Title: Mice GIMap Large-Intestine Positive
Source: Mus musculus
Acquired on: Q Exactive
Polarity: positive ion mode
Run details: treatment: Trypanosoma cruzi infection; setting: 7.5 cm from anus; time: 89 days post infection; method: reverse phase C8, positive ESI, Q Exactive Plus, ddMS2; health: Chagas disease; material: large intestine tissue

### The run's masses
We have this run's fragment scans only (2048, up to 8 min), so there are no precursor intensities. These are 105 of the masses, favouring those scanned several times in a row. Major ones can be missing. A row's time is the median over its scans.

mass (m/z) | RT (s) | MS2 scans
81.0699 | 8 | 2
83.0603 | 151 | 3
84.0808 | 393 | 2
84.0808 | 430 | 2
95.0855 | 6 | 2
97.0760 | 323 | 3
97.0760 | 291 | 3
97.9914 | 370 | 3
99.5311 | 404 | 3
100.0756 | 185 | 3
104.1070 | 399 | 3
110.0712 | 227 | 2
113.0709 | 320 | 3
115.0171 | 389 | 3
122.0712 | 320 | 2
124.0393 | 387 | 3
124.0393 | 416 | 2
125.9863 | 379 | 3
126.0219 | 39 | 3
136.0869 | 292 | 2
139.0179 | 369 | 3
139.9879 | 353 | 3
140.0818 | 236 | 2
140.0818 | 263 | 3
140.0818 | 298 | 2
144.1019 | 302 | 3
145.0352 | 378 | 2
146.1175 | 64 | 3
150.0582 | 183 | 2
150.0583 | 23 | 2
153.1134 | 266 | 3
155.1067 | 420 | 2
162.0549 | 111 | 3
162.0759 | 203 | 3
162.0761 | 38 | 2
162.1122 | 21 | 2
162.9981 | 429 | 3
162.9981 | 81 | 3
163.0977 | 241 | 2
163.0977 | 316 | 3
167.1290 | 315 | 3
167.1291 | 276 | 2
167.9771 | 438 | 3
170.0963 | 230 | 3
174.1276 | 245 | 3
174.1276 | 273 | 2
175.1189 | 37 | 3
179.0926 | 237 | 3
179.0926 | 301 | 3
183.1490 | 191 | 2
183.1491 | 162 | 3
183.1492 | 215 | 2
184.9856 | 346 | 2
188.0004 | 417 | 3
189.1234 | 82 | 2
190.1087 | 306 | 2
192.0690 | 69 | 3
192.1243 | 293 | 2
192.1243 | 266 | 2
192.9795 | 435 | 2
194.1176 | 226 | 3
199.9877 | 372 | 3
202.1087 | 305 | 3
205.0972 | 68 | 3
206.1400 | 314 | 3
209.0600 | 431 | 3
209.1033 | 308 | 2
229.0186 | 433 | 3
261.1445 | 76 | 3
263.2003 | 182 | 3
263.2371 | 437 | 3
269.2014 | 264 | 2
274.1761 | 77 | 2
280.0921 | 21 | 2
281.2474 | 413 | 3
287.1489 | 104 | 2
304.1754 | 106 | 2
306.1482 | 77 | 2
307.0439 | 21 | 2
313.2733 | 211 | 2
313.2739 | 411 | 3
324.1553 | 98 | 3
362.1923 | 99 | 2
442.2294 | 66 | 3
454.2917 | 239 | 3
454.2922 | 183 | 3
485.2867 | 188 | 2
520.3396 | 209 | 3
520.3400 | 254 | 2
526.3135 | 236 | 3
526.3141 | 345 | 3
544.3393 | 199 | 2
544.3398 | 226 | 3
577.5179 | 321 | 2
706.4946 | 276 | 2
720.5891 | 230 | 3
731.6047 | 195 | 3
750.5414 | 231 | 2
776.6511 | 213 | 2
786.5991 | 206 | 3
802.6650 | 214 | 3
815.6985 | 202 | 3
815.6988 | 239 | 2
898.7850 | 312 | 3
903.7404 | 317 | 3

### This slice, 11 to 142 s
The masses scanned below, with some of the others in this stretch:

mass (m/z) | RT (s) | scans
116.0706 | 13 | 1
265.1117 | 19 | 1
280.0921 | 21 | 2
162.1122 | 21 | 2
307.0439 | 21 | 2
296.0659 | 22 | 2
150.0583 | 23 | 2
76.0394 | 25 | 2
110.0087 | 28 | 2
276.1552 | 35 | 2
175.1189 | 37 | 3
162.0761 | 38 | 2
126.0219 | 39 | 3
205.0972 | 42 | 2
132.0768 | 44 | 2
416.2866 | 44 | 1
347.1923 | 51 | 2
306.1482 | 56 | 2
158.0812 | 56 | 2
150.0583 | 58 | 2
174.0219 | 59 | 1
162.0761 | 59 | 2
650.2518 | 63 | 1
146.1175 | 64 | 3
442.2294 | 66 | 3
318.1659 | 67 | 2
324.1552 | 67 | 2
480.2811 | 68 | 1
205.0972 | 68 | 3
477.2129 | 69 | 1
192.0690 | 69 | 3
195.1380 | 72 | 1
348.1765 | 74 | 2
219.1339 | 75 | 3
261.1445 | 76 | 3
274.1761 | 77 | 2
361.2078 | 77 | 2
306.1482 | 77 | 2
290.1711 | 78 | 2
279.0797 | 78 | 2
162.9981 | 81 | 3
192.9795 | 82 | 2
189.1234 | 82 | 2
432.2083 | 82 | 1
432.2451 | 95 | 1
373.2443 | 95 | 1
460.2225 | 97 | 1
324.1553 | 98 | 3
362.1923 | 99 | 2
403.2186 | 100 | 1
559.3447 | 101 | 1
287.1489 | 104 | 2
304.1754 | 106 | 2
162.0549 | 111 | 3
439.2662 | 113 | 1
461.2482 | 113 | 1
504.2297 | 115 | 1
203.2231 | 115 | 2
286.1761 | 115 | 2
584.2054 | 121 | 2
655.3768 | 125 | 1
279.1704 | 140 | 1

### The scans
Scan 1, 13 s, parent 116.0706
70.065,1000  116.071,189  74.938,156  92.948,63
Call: Composition C5H10NO2+; not identified further. Likely class: Carboxylic acids and derivatives. May be an in-source fragment.

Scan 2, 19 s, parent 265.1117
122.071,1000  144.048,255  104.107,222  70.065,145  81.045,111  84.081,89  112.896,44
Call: Composition C12H17N4OS+; not identified further. Likely class: Diazines.

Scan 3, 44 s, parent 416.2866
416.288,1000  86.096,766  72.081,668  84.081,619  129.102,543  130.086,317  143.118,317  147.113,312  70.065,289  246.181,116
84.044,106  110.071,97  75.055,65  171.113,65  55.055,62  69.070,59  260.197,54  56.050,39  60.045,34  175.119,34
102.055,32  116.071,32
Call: C19H38N5O5+; most likely C19H37N5O5 as [M+H]+. No structure assigned. Likely class: Polypeptides.

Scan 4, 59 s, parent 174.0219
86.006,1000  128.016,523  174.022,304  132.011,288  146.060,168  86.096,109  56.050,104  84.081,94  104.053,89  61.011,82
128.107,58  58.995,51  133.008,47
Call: Ion formula probably C6H8NO3S+.
Ranked candidates for C6H7NO3S [M+H]+: 14% CC(=O)C1=NC(C(=O)O)CS1 (in silico); 86% not listed

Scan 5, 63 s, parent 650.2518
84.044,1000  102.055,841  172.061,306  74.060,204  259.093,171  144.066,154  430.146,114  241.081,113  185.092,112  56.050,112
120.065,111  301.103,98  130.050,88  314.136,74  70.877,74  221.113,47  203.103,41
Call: C25H40N5O15+; most likely C25H39N5O15 as [M+H]+. No structure assigned. Likely class: Polypeptides.
Ranked candidates for C25H39N5O15 [M+H]+: 19% CC(=O)NC(CCC(=O)O)C(=O)NC(CCC(=O)O)C(=O)NC(CCC(=O)O)C(=O)NC(C(=O)NC(C(=O)O)C(C)O)C(C)O (in silico); 81% not listed

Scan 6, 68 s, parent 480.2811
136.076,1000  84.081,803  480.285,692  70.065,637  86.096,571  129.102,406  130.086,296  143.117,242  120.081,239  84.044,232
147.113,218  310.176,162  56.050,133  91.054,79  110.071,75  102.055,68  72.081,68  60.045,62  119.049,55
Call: Ion formula probably C23H38N5O6+. May be an in-source fragment.

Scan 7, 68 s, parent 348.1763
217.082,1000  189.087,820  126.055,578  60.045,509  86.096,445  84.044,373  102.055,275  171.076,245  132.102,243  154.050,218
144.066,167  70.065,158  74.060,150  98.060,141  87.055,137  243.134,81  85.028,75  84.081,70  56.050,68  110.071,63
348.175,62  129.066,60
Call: C14H26N3O7+; most likely C14H25N3O7 as [M+H]+. No structure assigned. Likely class: Carboxylic acids and derivatives.
Ranked candidates for C14H25N3O7 [M+H]+: 24% Ser-Glu-Leu, CC(C)CC(NC(=O)C(CCC(=O)O)NC(=O)C(N)CO)C(=O)O; 7% Ser-Glu-Ile, CCC(C)C(NC(=O)C(CCC(=O)O)NC(=O)C(N)CO)C(=O)O; 69% not listed

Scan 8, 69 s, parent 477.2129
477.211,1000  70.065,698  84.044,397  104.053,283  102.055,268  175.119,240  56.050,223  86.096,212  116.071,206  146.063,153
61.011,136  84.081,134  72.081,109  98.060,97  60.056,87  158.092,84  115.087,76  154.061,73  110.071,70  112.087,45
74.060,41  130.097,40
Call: C18H33N6O7S+; most likely C18H32N6O7S as [M+H]+. No structure assigned. Likely class: Polypeptides.
Ranked candidates for C18H32N6O7S [M+H]+: 11% CSCCC(NC(C)=O)C(=O)NC(CCC(=O)O)C(=O)NC(CCCNC(=N)N)C(=O)O (in silico); 89% not listed

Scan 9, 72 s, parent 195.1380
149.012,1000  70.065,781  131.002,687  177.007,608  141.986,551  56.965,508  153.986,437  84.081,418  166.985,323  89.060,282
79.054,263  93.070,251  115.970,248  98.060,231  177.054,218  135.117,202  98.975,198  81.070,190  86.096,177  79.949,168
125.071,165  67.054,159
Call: Neutral losses: C2H4O2 to 135.117. Low-mass fragments fit 135.117 C10H15+, 93.070 C7H9+, 89.060 C4H9O2+, 81.070 C6H9+, 79.054 C6H7+. Often a marker: 89.060 (polyethylene glycol unit); isomers are possible.

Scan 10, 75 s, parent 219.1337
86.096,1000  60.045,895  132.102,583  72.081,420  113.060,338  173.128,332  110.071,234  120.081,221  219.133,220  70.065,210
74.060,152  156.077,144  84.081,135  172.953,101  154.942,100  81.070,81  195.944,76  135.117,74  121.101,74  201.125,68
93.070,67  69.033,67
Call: Composition C9H19N2O4+; not identified further. Likely class: Carboxylic acids and derivatives.

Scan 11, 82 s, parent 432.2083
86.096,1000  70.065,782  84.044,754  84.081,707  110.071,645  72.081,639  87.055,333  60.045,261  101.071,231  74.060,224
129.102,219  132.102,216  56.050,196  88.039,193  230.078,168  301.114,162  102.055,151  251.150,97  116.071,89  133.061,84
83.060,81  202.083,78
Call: C17H30N5O8+; most likely C17H29N5O8 as [M+H]+. No structure assigned.
Ranked candidates for C17H29N5O8 [M+H]+: 6% CCC(C)C(NC(=O)C(CCC(=O)O)NC(=O)C(CC(N)=O)NC(=O)CN)C(=O)O (in silico); 5% CC(C)CC(NC(=O)C(CCC(=O)O)NC(=O)C(CC(N)=O)NC(=O)CN)C(=O)O (in silico); 89% not listed

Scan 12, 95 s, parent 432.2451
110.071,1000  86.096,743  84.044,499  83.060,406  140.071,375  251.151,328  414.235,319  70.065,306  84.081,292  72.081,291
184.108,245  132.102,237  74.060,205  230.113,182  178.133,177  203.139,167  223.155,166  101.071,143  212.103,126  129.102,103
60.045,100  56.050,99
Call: C18H34N5O7+; most likely C18H33N5O7 as [M+H]+. No structure assigned.
Ranked candidates for C18H33N5O7 [M+H]+: 9% CC(C)CC(NC(=O)C(C)NC(=O)C(NC(=O)C(N)CCC(N)=O)C(C)O)C(=O)O (in silico); 3% CCC(C)C(NC(=O)C(C)NC(=O)C(NC(=O)C(N)CCC(N)=O)C(C)O)C(=O)O (in silico); 88% not listed

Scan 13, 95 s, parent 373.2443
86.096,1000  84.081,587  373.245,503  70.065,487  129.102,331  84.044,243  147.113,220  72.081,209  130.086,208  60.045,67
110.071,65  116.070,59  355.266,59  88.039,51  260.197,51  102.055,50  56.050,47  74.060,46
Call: C17H33N4O5+; most likely C17H32N4O5 as [M+H]+. No structure assigned. Likely class: Polypeptides.

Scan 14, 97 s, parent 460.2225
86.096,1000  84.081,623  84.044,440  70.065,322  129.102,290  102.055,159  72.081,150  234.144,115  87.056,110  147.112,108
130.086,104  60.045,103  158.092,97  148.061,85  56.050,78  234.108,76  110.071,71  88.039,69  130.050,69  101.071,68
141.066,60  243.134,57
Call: C25H31N3NaO4+; most likely C25H31N3O4 as [M+Na]+. No structure assigned.
Ranked candidates for C25H31N3O4 [M+Na]+: 14% Dicoumaroyl Spermidine, O=C(C=Cc1ccc(O)cc1)NCCCCNCCCNC(=O)C=Cc1ccc(O)cc1; 13% O=C1CC(c2ccc(O)cc2)NCCCN(C(=O)C=Cc2ccc(O)cc2)CCCCN1; 8% Lunarine, O=C1CCC23C=CC(=O)NCCCCNCCCNC(=O)C=Cc4ccc(c2c4)OC3C1; 65% not listed

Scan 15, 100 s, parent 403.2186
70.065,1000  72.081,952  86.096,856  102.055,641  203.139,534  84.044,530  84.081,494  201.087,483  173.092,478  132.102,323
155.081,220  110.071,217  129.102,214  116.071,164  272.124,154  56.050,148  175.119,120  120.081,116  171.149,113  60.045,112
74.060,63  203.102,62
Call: C17H31N4O7+; most likely C17H30N4O7 as [M+H]+. No structure assigned. Likely class: Polypeptides.

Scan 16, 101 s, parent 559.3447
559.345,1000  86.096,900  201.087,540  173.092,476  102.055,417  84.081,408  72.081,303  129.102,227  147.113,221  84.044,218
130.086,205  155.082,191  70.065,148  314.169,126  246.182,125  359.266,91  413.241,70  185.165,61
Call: C25H47N6O8+; most likely C25H46N6O8 as [M+H]+. No structure assigned. Likely class: Carboxylic acids and derivatives.
Ranked candidates for C25H46N6O8 [M+H]+: 14% CC(C)CC(NC(=O)C(CCC(=O)O)NC(=O)C(C)N)C(=O)NC(C(=O)NC(CCCCN)C(=O)O)C(C)C (in silico); 86% not listed

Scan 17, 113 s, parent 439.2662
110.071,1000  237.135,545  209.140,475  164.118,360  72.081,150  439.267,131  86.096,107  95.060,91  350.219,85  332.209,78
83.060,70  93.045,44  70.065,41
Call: C20H35N6O5+; most likely C20H34N6O5 as [M+H]+. No structure assigned. Likely class: Polypeptides.

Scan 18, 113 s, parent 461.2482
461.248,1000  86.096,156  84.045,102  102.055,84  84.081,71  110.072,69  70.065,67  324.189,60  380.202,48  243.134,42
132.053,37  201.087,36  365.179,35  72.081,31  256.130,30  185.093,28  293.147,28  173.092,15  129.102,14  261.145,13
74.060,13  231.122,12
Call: Comes out with scan 17, and the two masses fit one molecule, C20H34N6O5, as [M+H]+ there and [M+Na]+ here. The ion is then C20H34N6NaO5+.

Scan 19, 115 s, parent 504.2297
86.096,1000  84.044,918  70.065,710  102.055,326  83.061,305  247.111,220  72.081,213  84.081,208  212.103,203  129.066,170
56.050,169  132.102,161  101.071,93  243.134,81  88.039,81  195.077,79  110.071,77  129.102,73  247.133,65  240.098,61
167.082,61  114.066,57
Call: Ion formula probably C20H34N5O10+.

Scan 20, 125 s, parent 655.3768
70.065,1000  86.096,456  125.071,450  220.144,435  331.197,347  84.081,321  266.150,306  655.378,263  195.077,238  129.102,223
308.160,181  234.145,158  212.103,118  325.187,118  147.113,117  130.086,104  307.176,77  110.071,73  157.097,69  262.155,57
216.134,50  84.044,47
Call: C29H51N8O9+; most likely C29H50N8O9 as [M+H]+. No structure assigned.

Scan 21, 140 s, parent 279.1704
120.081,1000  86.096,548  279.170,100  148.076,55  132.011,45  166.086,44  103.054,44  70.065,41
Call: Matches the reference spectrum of H-Leu-Phe-OH. Formula C15H22N2O3, ion [M+H]+, structure CC(C)CC(N)C(=O)NC(Cc1ccccc1)C(=O)O. Ambiguous: H-Phe-Leu-OH (CC(C)CC(NC(=O)C(N)Cc1ccccc1)C(=O)O) fits too. Compound class: Organic acids and derivatives > Carboxylic acids and derivatives.

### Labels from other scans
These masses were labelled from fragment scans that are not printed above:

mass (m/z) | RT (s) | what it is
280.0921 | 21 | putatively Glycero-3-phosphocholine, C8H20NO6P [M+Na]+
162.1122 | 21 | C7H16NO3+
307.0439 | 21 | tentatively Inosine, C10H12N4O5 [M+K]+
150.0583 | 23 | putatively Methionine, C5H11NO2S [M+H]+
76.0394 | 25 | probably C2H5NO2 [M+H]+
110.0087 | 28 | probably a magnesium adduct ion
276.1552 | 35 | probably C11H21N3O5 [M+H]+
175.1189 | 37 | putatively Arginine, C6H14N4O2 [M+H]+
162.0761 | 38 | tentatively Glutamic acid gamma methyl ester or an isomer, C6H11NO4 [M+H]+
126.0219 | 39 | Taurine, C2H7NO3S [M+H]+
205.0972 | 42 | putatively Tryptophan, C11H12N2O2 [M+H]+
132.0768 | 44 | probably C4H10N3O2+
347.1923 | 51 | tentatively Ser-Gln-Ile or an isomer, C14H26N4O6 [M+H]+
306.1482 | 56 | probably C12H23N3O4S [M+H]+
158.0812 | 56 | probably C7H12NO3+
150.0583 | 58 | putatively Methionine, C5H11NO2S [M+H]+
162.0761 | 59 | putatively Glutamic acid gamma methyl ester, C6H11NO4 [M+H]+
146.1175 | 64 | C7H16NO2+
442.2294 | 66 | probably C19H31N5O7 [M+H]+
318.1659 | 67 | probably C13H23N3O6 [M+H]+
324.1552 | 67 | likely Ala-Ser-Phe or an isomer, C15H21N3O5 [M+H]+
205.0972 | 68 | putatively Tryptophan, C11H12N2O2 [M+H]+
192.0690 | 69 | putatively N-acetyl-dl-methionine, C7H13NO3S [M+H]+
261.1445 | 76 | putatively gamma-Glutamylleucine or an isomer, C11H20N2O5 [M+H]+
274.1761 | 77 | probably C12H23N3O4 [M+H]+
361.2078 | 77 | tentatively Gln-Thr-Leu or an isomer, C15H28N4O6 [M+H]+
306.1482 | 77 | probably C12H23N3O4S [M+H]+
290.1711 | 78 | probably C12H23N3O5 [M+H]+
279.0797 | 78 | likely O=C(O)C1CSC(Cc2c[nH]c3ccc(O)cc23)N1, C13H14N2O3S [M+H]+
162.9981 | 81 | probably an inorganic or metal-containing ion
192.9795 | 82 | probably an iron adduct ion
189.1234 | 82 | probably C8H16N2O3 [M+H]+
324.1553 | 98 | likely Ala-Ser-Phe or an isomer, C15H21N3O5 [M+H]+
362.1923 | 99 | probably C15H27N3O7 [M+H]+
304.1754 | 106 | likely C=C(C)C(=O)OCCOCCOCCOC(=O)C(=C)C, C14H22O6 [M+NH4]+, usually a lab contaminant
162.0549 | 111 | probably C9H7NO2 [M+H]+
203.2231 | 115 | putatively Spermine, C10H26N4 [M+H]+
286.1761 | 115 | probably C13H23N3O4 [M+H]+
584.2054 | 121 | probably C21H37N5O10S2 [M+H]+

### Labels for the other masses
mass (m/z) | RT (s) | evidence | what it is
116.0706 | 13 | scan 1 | C5H10NO2+
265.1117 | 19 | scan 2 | C12H17N4OS+
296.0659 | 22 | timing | probably [M+K]+ of the molecule that gives 280.0921 (putatively Glycero-3-phosphocholine)
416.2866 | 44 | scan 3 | probably C19H37N5O5 [M+H]+
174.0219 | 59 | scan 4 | tentatively C6H8NO3S+
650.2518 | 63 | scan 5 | probably C25H39N5O15 [M+H]+
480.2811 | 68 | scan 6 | tentatively C23H38N5O6+
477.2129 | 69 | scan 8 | probably C18H32N6O7S [M+H]+
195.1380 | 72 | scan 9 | not assigned
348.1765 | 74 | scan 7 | probably C14H25N3O7 [M+H]+
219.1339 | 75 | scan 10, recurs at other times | C9H19N2O4+ (perhaps background, or a peak's tail)
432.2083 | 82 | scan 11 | probably C17H29N5O8 [M+H]+
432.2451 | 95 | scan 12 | probably C18H33N5O7 [M+H]+
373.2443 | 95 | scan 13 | probably C17H32N4O5 [M+H]+
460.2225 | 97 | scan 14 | probably C25H31N3O4 [M+Na]+
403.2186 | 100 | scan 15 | probably C17H30N4O7 [M+H]+
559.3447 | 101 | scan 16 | probably C25H46N6O8 [M+H]+
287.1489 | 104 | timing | probably [M+H]+ of the molecule that gives 304.1754 (likely C=C(C)C(=O)OCCOCCOCCOC(=O)C(=C)C), usually a lab contaminant
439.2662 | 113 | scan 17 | probably C20H34N6O5 [M+H]+
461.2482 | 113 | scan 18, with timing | probably [M+Na]+ of the molecule that gives 439.2662 (C20H34N6O5)
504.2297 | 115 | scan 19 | tentatively C20H34N5O10+
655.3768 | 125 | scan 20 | probably C29H50N8O9 [M+H]+
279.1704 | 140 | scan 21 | putatively H-Leu-Phe-OH or an isomer, C15H22N2O3 [M+H]+

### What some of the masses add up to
- At 21 s, 2 masses probably come from one molecule, putatively Glycero-3-phosphocholine (C8H20NO6P): 280.0921 [M+Na]+ and 296.0659 [M+K]+.
- At 106 s, 2 masses probably come from one molecule, likely C=C(C)C(=O)OCCOCCOCCOC(=O)C(=C)C (C14H22O6), usually a lab contaminant: 304.1754 [M+NH4]+ and 287.1489 [M+H]+.
- At 113 s, 2 masses probably come from one molecule, C20H34N6O5: 439.2662 [M+H]+ and 461.2482 [M+Na]+.